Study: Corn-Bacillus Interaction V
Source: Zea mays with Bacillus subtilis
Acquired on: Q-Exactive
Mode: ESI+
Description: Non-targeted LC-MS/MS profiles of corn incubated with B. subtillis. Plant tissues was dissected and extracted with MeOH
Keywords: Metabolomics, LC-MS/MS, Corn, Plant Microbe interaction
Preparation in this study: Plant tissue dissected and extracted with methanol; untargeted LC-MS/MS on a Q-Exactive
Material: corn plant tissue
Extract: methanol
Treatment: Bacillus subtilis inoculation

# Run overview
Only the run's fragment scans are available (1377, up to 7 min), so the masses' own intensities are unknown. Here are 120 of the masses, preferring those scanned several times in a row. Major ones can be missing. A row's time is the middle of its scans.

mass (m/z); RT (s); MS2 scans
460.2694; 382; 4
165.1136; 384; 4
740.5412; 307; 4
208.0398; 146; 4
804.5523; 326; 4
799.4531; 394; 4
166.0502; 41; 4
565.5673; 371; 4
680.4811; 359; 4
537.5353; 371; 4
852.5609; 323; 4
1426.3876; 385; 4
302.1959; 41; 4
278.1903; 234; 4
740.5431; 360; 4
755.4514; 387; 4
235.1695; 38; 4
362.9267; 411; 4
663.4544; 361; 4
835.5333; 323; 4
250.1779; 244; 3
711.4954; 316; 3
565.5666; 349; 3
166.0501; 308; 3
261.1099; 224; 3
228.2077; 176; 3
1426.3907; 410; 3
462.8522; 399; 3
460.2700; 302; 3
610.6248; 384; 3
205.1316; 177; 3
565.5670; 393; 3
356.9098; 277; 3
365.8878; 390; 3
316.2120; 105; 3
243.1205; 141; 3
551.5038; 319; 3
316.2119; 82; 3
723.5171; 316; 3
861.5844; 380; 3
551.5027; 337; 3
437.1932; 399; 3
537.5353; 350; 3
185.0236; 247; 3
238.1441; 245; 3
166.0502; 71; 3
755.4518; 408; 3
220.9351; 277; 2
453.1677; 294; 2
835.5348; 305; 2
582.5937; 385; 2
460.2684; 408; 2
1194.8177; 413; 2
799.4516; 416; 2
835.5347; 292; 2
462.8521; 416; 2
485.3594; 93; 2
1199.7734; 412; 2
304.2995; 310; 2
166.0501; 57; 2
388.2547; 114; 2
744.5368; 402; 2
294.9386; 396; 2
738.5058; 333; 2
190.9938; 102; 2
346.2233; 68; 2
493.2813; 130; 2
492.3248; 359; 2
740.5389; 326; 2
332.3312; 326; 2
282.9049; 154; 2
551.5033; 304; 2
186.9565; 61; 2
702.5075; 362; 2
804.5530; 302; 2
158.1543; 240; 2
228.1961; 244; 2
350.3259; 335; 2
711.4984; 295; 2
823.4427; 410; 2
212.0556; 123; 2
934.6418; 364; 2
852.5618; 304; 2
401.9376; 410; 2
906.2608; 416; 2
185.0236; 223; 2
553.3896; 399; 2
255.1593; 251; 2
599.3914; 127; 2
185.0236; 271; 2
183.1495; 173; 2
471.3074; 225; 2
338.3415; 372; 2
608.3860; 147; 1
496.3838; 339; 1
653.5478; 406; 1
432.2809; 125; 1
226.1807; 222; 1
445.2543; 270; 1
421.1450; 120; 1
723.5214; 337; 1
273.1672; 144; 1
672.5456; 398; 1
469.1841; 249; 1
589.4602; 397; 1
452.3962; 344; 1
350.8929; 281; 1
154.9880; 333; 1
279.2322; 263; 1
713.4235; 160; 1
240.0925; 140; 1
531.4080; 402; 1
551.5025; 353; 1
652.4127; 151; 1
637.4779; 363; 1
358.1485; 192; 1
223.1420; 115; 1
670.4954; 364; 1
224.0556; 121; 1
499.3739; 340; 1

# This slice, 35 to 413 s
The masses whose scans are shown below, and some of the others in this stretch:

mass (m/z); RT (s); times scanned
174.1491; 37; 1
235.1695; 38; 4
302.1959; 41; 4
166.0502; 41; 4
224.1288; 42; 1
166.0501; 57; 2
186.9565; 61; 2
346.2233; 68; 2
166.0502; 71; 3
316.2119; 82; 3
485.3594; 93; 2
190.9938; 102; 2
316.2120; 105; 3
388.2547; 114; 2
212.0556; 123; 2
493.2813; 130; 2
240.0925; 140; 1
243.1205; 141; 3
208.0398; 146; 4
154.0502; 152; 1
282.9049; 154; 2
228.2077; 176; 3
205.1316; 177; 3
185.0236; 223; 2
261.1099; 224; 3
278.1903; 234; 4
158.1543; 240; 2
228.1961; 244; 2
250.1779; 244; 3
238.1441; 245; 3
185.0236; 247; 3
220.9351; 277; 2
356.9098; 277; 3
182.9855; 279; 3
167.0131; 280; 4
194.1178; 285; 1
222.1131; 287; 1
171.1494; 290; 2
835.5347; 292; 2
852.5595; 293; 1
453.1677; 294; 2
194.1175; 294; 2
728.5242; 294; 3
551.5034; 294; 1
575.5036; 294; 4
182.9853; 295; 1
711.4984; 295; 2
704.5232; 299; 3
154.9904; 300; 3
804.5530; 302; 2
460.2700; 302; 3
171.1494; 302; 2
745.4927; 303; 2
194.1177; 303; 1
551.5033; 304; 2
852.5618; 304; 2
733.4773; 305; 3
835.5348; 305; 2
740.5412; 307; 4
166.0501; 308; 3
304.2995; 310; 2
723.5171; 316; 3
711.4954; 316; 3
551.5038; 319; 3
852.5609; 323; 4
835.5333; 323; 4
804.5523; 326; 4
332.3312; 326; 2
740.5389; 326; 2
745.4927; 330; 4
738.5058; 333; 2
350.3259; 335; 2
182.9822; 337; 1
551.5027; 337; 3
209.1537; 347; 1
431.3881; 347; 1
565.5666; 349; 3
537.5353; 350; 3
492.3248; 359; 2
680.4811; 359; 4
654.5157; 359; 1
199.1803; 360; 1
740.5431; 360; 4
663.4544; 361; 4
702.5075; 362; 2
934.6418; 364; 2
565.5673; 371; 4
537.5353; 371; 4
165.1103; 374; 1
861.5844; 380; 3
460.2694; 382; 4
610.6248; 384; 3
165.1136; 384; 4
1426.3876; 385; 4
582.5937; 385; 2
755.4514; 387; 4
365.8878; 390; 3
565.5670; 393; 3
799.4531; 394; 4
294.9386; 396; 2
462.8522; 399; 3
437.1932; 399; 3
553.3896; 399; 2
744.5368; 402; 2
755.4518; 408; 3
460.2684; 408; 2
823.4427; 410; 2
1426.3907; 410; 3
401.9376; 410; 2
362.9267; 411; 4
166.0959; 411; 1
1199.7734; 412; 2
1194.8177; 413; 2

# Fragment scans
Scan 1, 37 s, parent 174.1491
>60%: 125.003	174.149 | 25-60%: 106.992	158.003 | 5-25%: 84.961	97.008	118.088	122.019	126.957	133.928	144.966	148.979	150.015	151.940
Composition C9H20NO2+; not identified further. Some main peaks are unassigned, so the spectrum may be mixed.

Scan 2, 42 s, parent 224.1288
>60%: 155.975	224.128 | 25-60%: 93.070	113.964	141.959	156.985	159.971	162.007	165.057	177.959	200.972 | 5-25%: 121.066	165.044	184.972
Best ion formula, uncertain: C12H18NO3+. A better scan would help confirm this. Some main peaks are unassigned, so the spectrum may be mixed.

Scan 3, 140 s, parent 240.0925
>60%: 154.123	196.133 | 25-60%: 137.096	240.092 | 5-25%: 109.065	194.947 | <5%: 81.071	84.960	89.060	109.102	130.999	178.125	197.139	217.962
No confident formula. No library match.

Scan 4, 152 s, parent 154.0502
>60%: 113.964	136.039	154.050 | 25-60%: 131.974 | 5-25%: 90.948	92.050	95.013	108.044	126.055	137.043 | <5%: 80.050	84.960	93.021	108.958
Likely formula C7H7NO3 ([M+H]+, ion C7H8NO3+). Some main peaks are unassigned, so the spectrum may be mixed.

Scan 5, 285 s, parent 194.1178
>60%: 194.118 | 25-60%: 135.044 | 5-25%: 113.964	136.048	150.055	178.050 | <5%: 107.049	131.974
Best ion formula, uncertain: C11H16NO2+. Estimated probability 0.79.
Peak assignments:
- 107.049 = C7H7O+ loss of C4H9NO
- 135.044 = C8H7O2+ loss of C3H9N
- 150.055 = C8H8NO2+ loss of C3H8
- 194.118 = C11H16NO2+ (precursor)

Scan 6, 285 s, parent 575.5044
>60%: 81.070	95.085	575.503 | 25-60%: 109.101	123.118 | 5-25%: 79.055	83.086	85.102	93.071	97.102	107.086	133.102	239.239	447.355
Best ion formula, uncertain: C37H67O4+. The call may need more than this one scan. Estimated probability 0.84.
Peak assignments:
- 79.055 = C6H7+
- 81.070 = C6H9+
- 83.086 = C6H11+
- 85.102 = C6H13+
- 93.071 = C7H9+
- 95.085 = C7H11+
- 97.102 = C7H13+
- 107.086 = C8H11+
- 109.101 = C8H13+
- 133.102 = C10H13+
- 575.503 = C37H67O4+ (precursor)

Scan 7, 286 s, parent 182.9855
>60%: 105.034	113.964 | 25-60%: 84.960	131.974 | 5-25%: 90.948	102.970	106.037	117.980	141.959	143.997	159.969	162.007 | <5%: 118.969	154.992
Likely inorganic or metal-containing ion. Estimated probability 0.80.

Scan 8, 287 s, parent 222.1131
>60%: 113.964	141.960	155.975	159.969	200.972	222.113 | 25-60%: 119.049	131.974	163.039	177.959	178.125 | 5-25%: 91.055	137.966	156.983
Best ion formula, uncertain: C12H16NO3+. A better scan would help confirm this. Some main peaks are unassigned, so the spectrum may be mixed.

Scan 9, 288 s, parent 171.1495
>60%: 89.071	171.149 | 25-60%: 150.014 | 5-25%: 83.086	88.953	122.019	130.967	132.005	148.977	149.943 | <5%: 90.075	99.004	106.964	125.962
Likely formula C9H18N2O ([M+H]+, ion C9H19N2O+). A better scan would help confirm this. Estimated probability 0.78.
Peak assignments:
- 83.086 = C6H11+ loss of C3H8N2O
- 89.071 = C3H9N2O+ loss of C6H10
- 171.149 = C9H19N2O+ (precursor)

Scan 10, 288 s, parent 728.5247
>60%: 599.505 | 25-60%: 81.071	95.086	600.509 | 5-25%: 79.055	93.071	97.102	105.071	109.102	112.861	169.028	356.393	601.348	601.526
A weak lead: PA 37:4, C40H71O8P, [M+NH4]+. A better scan would help confirm this. Estimated probability 0.66.
Peak assignments:
- 79.055 = C6H7+
- 81.071 = C6H9+
- 93.071 = C7H9+
- 95.086 = C7H11+
- 97.102 = C7H13+
- 599.505 = C39H67O4+

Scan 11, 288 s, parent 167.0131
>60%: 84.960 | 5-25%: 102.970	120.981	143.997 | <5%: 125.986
Likely inorganic or metal-containing ion. Estimated probability 0.80.

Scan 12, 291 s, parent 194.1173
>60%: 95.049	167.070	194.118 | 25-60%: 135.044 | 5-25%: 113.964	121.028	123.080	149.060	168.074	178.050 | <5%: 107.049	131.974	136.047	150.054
Composition C11H16NO2+; not identified further. Estimated probability 0.92.
Peak assignments:
- 95.049 = C6H7O+ loss of C5H9NO
- 121.028 = C7H5O2+ loss of C4H11N
- 123.080 = C8H11O+ loss of C3H5NO
- 135.044 = C8H7O2+ loss of C3H9N
- 149.060 = C9H9O2+ loss of C2H7N
- 150.054 = C8H8NO2+ loss of C3H8
- 194.118 = C11H16NO2+ (precursor)

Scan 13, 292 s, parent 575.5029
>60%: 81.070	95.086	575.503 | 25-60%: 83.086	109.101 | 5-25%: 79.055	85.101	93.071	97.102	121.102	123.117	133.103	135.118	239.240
Best ion formula, uncertain: C37H67O4+. The call may need more than this one scan. Estimated probability 0.72.
Peak assignments:
- 79.055 = C6H7+
- 81.070 = C6H9+
- 83.086 = C6H11+
- 85.101 = C6H13+
- 93.071 = C7H9+
- 95.086 = C7H11+
- 97.102 = C7H13+
- 109.101 = C8H13+
- 123.117 = C9H15+
- 135.118 = C10H15+
- 575.503 = C37H67O4+ (precursor)

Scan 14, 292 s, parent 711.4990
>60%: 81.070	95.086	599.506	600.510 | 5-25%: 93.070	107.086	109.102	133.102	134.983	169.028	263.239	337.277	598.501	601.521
Best ion formula, uncertain: C40H72O8P+. Estimated probability 0.67.
Peak assignments:
- 81.070 = C6H9+
- 93.070 = C7H9+
- 95.086 = C7H11+
- 107.086 = C8H11+
- 109.102 = C8H13+
- 133.102 = C10H13+
- 600.510 = C39H68O4+•
- 601.521 = C39H69O4+

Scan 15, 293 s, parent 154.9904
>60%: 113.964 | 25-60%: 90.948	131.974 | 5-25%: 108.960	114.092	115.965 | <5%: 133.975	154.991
Likely inorganic or metal-containing ion. Estimated probability 0.80.

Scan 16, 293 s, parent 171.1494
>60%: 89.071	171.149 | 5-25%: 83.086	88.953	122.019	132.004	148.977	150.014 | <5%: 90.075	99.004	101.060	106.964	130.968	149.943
Likely formula C9H18N2O ([M+H]+, ion C9H19N2O+). A better scan would help confirm this. Estimated probability 0.78.
Peak assignments:
- 83.086 = C6H11+ loss of C3H8N2O
- 89.071 = C3H9N2O+ loss of C6H10
- 171.149 = C9H19N2O+ (precursor)

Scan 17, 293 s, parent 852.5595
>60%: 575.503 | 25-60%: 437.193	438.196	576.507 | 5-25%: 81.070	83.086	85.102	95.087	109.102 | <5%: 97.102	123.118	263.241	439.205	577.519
Best ion formula, uncertain: C43H83NO13P+. Estimated probability 0.79.
Peak assignments:
- 81.070 = C6H9+
- 83.086 = C6H11+
- 85.102 = C6H13+
- 95.087 = C7H11+
- 437.193 = C19H34O9P+
- 575.503 = C37H67O4+
- 577.519 = C37H69O4+

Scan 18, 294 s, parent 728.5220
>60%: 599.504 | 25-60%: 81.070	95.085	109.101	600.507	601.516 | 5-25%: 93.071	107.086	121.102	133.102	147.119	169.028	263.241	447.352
Likely CCCCCC=CCC=CCCCCCCCC(=O)OCC(COP(=O)(O)OC)OC(=O)CCCCCCCC=CCC=CCCCCC or a close isomer (C40H71O8P, [M+NH4]+). Estimated probability 0.72.
Peak assignments:
- 81.070 = C6H9+
- 93.071 = C7H9+
- 95.085 = C7H11+
- 107.086 = C8H11+
- 109.101 = C8H13+
- 133.102 = C10H13+
- 599.504 = C39H67O4+

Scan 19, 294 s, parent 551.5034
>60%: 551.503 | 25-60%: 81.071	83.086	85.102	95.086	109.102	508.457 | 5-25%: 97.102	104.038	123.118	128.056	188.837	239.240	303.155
Composition C35H67O4+; not identified further. Estimated probability 0.95. Class: Glycerolipids. A better scan would help confirm this.
Peak assignments:
- 81.071 = C6H9+
- 83.086 = C6H11+
- 85.102 = C6H13+
- 95.086 = C7H11+
- 97.102 = C7H13+
- 123.118 = C9H15+
- 551.503 = C35H67O4+ (precursor)

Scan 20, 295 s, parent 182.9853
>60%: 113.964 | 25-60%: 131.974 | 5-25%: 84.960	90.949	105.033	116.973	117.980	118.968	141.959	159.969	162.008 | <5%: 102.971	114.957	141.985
Likely inorganic or metal-containing ion. Estimated probability 0.80.

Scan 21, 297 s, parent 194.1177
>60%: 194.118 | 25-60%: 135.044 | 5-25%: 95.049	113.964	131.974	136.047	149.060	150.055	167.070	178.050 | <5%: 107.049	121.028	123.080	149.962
Likely formula C11H15NO2 ([M+H]+, ion C11H16NO2+). Estimated probability 0.74.
Peak assignments:
- 95.049 = C6H7O+ loss of C5H9NO
- 107.049 = C7H7O+ loss of C4H9NO
- 135.044 = C8H7O2+ loss of C3H9N
- 149.060 = C9H9O2+ loss of C2H7N
- 150.055 = C8H8NO2+ loss of C3H8
- 194.118 = C11H16NO2+ (precursor)

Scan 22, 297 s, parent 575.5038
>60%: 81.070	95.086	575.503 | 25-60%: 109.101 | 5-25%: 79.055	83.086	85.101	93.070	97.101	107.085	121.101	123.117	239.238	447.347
Best ion formula, uncertain: C37H67O4+. The call may need more than this one scan. Estimated probability 0.81.
Peak assignments:
- 79.055 = C6H7+
- 81.070 = C6H9+
- 83.086 = C6H11+
- 85.101 = C6H13+
- 93.070 = C7H9+
- 95.086 = C7H11+
- 97.101 = C7H13+
- 107.085 = C8H11+
- 109.101 = C8H13+
- 121.101 = C9H13+
- 123.117 = C9H15+
- 239.238 = C16H31O+
- 447.347 = C28H47O4+
- 575.503 = C37H67O4+ (precursor)

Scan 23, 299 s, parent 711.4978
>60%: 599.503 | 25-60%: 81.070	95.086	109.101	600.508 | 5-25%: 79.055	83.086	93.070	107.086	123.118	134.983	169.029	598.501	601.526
[M+H]+ of C40H71O8P; a weak lead is CCCCCC=CCC=CCCCCCCCC(=O)OCC(COP(=O)(O)OC)OC(=O)CCCCCCCC=CCC=CCCCCC or something close to it. Estimated probability 0.55. Class: Glycerophospholipids.
Peak assignments:
- 81.070 = C6H9+
- 83.086 = C6H11+
- 93.070 = C7H9+
- 95.086 = C7H11+
- 107.086 = C8H11+
- 109.101 = C8H13+
- 134.983 = C3H4O4P+
- 599.503 = C39H67O4+

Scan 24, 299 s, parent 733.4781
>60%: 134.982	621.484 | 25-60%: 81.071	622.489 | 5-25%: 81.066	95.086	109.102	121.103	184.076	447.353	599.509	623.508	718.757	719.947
[M+Na]+ of C40H71O8P; a weak lead is CCCCCC=CCC=CCCCCCCCC(=O)OCC(COP(=O)(O)OC)OC(=O)CCCCCCCC=CCC=CCCCCC or something close to it. A better scan would help confirm this. Estimated probability 0.58.
Peak assignments:
- 81.071 = C6H9+
- 95.086 = C7H11+
- 109.102 = C8H13+
- 134.982 = CH5NaO4P+

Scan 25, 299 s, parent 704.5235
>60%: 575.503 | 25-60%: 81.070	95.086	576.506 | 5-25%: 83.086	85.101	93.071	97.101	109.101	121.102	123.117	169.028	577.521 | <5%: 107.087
[M+NH4]+ of C38H71O8P; a weak lead is CCCCCC=CCC=CCCCCCCCC(=O)OC(COC(=O)CCCCCCCCCCCCCCC)COP(=O)(O)OC or something close to it. Estimated probability 0.54. Class: Glycerophospholipids.
Peak assignments:
- 81.070 = C6H9+
- 83.086 = C6H11+
- 85.101 = C6H13+
- 93.071 = C7H9+
- 95.086 = C7H11+
- 97.101 = C7H13+
- 109.101 = C8H13+
- 123.117 = C9H15+
- 575.503 = C37H67O4+

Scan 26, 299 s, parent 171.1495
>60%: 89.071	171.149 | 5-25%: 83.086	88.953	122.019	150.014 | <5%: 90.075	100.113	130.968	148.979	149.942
Likely formula C9H18N2O ([M+H]+, ion C9H19N2O+). A better scan would help confirm this. Estimated probability 0.87.
Chance of each structure for C9H18N2O [M+H]+:
- 1-Cyclohexyl-3-ethylurea, CCNC(=O)NC1CCCCC1 0.11
- other 0.89
Peak assignments:
- 83.086 = C6H11+ loss of C3H8N2O
- 89.071 = C3H9N2O+ loss of C6H10
- 171.149 = C9H19N2O+ (precursor)

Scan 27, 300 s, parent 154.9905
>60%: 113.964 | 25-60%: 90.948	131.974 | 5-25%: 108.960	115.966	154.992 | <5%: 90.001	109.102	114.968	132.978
Likely inorganic or metal-containing ion. Estimated probability 0.80.

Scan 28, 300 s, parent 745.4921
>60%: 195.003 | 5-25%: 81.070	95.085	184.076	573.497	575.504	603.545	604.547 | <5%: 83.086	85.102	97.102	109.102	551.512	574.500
Small ions: 95.085 C7H11+, 81.070 C6H9+. No confident formula. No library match.

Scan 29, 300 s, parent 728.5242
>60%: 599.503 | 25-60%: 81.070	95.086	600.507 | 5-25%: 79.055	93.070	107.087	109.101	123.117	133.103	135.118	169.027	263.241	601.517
Likely CCCCCC=CCC=CCCCCCCCC(=O)OCC(COP(=O)(O)OC)OC(=O)CCCCCCCC=CCC=CCCCCC or a close isomer (C40H71O8P, [M+NH4]+). Estimated probability 0.72.
Peak assignments:
- 79.055 = C6H7+
- 81.070 = C6H9+
- 93.070 = C7H9+
- 95.086 = C7H11+
- 109.101 = C8H13+
- 123.117 = C9H15+
- 169.027 = C4H10O5P+
- 599.503 = C39H67O4+

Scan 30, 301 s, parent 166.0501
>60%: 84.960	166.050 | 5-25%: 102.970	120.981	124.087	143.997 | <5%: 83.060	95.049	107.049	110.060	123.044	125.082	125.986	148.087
Reads as calcium adduct ion (CaC2H12N3O3+). Estimated probability 0.59.

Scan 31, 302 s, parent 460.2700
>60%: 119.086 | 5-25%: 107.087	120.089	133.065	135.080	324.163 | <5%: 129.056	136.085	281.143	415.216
Likely formula C26H34O6 ([M+NH4]+, ion C26H38NO6+). A better scan would help confirm this. Estimated probability 0.76.
Peak assignments:
- 119.086 = C9H11+
- 133.065 = C9H9O+
- 135.080 = C9H11O+

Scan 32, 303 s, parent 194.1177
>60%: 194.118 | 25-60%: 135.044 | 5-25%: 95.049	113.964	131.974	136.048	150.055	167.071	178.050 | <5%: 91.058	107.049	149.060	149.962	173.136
Likely formula C11H15NO2 ([M+H]+, ion C11H16NO2+). Estimated probability 0.72.
Peak assignments:
- 95.049 = C6H7O+ loss of C5H9NO
- 107.049 = C7H7O+ loss of C4H9NO
- 135.044 = C8H7O2+ loss of C3H9N
- 149.060 = C9H9O2+ loss of C2H7N
- 150.055 = C8H8NO2+ loss of C3H8
- 194.118 = C11H16NO2+ (precursor)

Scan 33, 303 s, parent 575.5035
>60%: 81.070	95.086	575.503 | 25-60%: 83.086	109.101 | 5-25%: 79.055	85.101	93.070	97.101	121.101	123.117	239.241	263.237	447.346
Best ion formula, uncertain: C37H67O4+. A better scan would help confirm this. Estimated probability 0.79.
Peak assignments:
- 79.055 = C6H7+
- 81.070 = C6H9+
- 83.086 = C6H11+
- 85.101 = C6H13+
- 93.070 = C7H9+
- 95.086 = C7H11+
- 97.101 = C7H13+
- 109.101 = C8H13+
- 121.101 = C9H13+
- 123.117 = C9H15+
- 263.237 = C18H31O+
- 447.346 = C28H47O4+
- 575.503 = C37H67O4+ (precursor)

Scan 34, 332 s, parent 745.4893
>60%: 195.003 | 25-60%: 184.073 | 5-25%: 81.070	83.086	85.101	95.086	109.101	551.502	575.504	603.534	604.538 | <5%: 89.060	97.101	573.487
Small ions: 109.101 C8H13+, 95.086 C7H11+, 85.101 C6H13+, 83.086 C6H11+, 81.070 C6H9+. No confident formula. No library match.

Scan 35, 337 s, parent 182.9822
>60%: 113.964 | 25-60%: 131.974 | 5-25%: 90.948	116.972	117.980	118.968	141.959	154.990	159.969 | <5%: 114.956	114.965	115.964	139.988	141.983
Likely inorganic or metal-containing ion. Estimated probability 0.80.

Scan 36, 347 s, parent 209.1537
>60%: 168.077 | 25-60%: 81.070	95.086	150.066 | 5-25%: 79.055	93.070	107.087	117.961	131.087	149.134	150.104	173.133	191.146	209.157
Composition C13H21O2+; not identified further. A better scan would help confirm this.

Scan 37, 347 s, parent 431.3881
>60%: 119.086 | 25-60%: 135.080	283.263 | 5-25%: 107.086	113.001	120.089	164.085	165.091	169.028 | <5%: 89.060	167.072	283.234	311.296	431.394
Small ions: 165.091 C10H13O2+, 135.080 C9H11O+, 119.086 C9H11+, 107.086 C8H11+. Ranked ion formulas (unconfirmed): C29H51O2+, score 0.48. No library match.

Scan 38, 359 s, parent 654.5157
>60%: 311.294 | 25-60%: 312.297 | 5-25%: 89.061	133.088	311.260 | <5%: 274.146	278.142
Best ion formula, uncertain: C34H72NO10+. The call may need more than this one scan.

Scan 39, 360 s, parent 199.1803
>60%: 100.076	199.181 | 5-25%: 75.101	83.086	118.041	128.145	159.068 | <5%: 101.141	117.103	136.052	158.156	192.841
Best ion formula, uncertain: C11H23N2O+. May be an in-source fragment. Estimated probability 0.55.
Peak assignments:
- 83.086 = C6H11+
- 100.076 = C5H10NO+ loss of C6H13N
- 117.103 = C5H13N2O+ loss of C6H10
- 199.181 = C11H23N2O+ (precursor)

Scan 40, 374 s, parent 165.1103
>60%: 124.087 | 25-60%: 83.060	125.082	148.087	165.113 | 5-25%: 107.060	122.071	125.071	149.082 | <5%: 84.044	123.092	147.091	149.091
Small ions: 83.060 C4H7N2+. No confident formula. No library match.

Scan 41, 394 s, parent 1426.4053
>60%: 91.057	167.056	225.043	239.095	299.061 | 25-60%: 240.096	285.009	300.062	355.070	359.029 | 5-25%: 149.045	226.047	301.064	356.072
Likely siloxane background ion. Estimated probability 0.95.

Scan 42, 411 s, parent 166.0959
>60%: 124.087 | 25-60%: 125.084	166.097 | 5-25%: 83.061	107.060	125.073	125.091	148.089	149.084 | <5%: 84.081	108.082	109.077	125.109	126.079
Likely formula C8H11N3O ([M+H]+, ion C8H12N3O+). Estimated probability 0.84.
Chance of each structure for C8H11N3O [M+H]+:
- CC(=O)Nc1ccc(C)c(N)n1 (in silico) 0.08
- CC(=O)Nc1cc(C)cc(N)n1 (in silico) 0.04
- CC(=O)Nc1nc(N)ccc1C (in silico) 0.03
- other 0.85
Peak assignments:
- 83.061 = C4H7N2+ loss of C4H5NO
- 107.060 = C6H7N2+ loss of C2H5NO
- 124.087 = C6H10N3+ loss of C2H2O
- 166.097 = C8H12N3O+ (precursor)

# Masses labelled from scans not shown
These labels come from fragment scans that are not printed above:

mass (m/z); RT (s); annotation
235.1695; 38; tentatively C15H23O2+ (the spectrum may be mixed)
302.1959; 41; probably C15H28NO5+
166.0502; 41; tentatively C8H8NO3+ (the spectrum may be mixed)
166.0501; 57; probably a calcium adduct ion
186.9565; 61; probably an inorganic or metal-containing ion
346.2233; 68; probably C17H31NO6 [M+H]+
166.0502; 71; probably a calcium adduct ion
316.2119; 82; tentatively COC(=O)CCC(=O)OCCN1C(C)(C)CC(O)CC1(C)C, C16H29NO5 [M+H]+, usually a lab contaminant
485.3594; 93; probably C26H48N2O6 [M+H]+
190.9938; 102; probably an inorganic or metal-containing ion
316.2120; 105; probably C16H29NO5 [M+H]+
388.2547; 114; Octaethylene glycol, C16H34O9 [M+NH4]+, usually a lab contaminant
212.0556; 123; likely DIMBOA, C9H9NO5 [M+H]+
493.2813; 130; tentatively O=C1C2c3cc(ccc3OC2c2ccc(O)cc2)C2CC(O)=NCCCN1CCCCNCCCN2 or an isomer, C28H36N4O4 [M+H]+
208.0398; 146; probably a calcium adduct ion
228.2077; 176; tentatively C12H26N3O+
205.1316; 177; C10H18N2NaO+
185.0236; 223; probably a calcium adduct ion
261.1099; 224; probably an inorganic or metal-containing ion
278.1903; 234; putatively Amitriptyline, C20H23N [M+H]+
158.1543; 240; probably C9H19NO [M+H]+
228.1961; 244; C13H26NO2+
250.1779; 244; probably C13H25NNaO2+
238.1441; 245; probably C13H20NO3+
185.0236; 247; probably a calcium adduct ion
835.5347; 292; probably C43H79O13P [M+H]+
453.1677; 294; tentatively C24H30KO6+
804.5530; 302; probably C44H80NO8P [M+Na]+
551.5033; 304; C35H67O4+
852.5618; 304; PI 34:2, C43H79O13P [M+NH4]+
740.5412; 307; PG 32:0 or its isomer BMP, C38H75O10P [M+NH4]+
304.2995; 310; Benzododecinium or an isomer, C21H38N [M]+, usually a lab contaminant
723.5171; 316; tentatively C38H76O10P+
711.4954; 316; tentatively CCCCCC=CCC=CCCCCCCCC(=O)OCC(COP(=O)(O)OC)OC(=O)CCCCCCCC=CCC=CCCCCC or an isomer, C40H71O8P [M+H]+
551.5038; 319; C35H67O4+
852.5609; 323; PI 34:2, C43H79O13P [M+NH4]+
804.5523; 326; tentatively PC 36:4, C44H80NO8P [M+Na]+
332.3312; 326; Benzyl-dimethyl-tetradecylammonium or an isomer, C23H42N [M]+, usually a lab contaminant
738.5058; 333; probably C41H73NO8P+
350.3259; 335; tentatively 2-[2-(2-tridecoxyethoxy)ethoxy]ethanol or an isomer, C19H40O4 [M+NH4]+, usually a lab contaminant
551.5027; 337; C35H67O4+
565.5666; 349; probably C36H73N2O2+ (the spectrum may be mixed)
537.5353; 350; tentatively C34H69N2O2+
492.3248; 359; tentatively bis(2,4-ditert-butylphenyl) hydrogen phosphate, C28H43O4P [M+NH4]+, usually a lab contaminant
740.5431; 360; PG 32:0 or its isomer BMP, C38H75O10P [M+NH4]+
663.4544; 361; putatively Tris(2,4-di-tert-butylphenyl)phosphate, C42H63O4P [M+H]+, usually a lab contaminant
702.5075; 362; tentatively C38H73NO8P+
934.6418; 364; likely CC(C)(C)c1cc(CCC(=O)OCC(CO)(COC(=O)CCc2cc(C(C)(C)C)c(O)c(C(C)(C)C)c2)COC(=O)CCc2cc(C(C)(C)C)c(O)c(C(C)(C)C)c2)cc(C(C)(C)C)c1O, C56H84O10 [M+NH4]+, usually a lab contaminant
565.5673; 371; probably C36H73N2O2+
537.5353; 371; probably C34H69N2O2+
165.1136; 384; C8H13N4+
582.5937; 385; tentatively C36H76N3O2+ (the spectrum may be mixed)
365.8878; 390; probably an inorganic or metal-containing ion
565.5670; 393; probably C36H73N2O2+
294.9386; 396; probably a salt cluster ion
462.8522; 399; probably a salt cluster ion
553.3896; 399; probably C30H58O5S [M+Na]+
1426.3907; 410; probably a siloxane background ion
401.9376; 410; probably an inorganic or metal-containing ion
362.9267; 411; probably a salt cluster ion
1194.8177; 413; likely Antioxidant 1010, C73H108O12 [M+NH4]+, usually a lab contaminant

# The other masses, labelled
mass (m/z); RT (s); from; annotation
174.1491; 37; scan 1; probably C9H20NO2+ (the spectrum may be mixed)
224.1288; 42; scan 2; tentatively C12H18NO3+ (the spectrum may be mixed)
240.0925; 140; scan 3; unassigned
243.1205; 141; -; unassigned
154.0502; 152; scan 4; probably C7H7NO3 [M+H]+ (the spectrum may be mixed)
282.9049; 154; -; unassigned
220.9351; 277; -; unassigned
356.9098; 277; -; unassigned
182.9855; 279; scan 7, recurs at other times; probably an inorganic or metal-containing ion (perhaps background, or a peak's tail)
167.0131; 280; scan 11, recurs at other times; probably an inorganic or metal-containing ion (perhaps background, or a peak's tail)
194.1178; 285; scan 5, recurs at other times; tentatively C11H16NO2+ (perhaps background, or a peak's tail)
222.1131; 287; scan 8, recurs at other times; tentatively C12H16NO3+ (the spectrum may be mixed) (perhaps background, or a peak's tail)
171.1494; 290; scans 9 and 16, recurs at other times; probably C9H18N2O [M+H]+ (perhaps background, or a peak's tail)
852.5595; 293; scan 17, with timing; probably [M+NH4]+ of the molecule that gives 835.5347 (C43H79O13P)
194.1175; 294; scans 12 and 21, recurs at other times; probably C11H15NO2 [M+H]+ (perhaps background, or a peak's tail)
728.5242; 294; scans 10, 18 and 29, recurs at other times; likely CCCCCC=CCC=CCCCCCCCC(=O)OCC(COP(=O)(O)OC)OC(=O)CCCCCCCC=CCC=CCCCCC or an isomer, C40H71O8P [M+NH4]+ (perhaps background, or a peak's tail)
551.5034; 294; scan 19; probably C35H67O4+
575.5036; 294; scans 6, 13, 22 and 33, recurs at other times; tentatively C37H67O4+ (perhaps background, or a peak's tail)
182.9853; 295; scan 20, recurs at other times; probably an inorganic or metal-containing ion (perhaps background, or a peak's tail)
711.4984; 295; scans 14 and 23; tentatively CCCCCC=CCC=CCCCCCCCC(=O)OCC(COP(=O)(O)OC)OC(=O)CCCCCCCC=CCC=CCCCCC or an isomer, C40H71O8P [M+H]+
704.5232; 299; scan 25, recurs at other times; tentatively CCCCCC=CCC=CCCCCCCCC(=O)OC(COC(=O)CCCCCCCCCCCCCCC)COP(=O)(O)OC or an isomer, C38H71O8P [M+NH4]+ (perhaps background, or a peak's tail)
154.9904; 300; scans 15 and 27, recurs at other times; probably an inorganic or metal-containing ion (perhaps background, or a peak's tail)
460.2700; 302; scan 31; probably C26H34O6 [M+NH4]+
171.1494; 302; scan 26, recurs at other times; probably C9H18N2O [M+H]+ (perhaps background, or a peak's tail)
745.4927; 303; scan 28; unassigned
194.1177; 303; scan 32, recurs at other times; probably C11H15NO2 [M+H]+ (perhaps background, or a peak's tail)
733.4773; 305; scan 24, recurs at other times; tentatively CCCCCC=CCC=CCCCCCCCC(=O)OCC(COP(=O)(O)OC)OC(=O)CCCCCCCC=CCC=CCCCCC or an isomer, C40H71O8P [M+Na]+ (perhaps background, or a peak's tail)
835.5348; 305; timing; probably [M+H]+ of the molecule that gives 852.5618 (PI 34:2)
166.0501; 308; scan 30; probably a calcium adduct ion
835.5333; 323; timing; probably [M+H]+ of the molecule that gives 852.5609 (PI 34:2)
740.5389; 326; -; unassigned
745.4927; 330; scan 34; unassigned
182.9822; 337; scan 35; probably an inorganic or metal-containing ion
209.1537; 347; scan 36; probably C13H21O2+
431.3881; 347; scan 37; unassigned
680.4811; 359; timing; probably [M+NH4]+ of the molecule that gives 663.4544 (putatively Tris(2,4-di-tert-butylphenyl)phosphate), usually a lab contaminant
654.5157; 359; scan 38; tentatively C34H72NO10+
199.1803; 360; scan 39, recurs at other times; tentatively C11H23N2O+ (perhaps background, or a peak's tail)
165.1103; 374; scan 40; unassigned
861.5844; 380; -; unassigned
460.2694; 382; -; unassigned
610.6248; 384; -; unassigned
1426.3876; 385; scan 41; probably a siloxane background ion
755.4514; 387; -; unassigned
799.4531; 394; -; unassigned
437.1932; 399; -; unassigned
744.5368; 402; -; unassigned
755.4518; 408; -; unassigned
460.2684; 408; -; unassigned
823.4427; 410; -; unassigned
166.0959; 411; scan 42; probably C8H11N3O [M+H]+
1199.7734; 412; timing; probably [M+Na]+ of the molecule that gives 1194.8177 (likely Antioxidant 1010), usually a lab contaminant

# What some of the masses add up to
- At 292 s, 2 masses probably come from one molecule, C43H79O13P: 835.5347 [M+H]+ and 852.5595 [M+NH4]+.
- At 304 s, 2 masses probably come from one molecule, PI 34:2 (C43H79O13P): 852.5618 [M+NH4]+ and 835.5348 [M+H]+.
- At 323 s, 2 masses probably come from one molecule, PI 34:2 (C43H79O13P): 852.5609 [M+NH4]+ and 835.5333 [M+H]+.
- At 361 s, 2 masses probably come from one molecule, putatively Tris(2,4-di-tert-butylphenyl)phosphate (C42H63O4P), usually a lab contaminant: 663.4544 [M+H]+ and 680.4811 [M+NH4]+.
- At 413 s, 2 masses probably come from one molecule, likely Antioxidant 1010 (C73H108O12), usually a lab contaminant: 1194.8177 [M+NH4]+ and 1199.7734 [M+Na]+.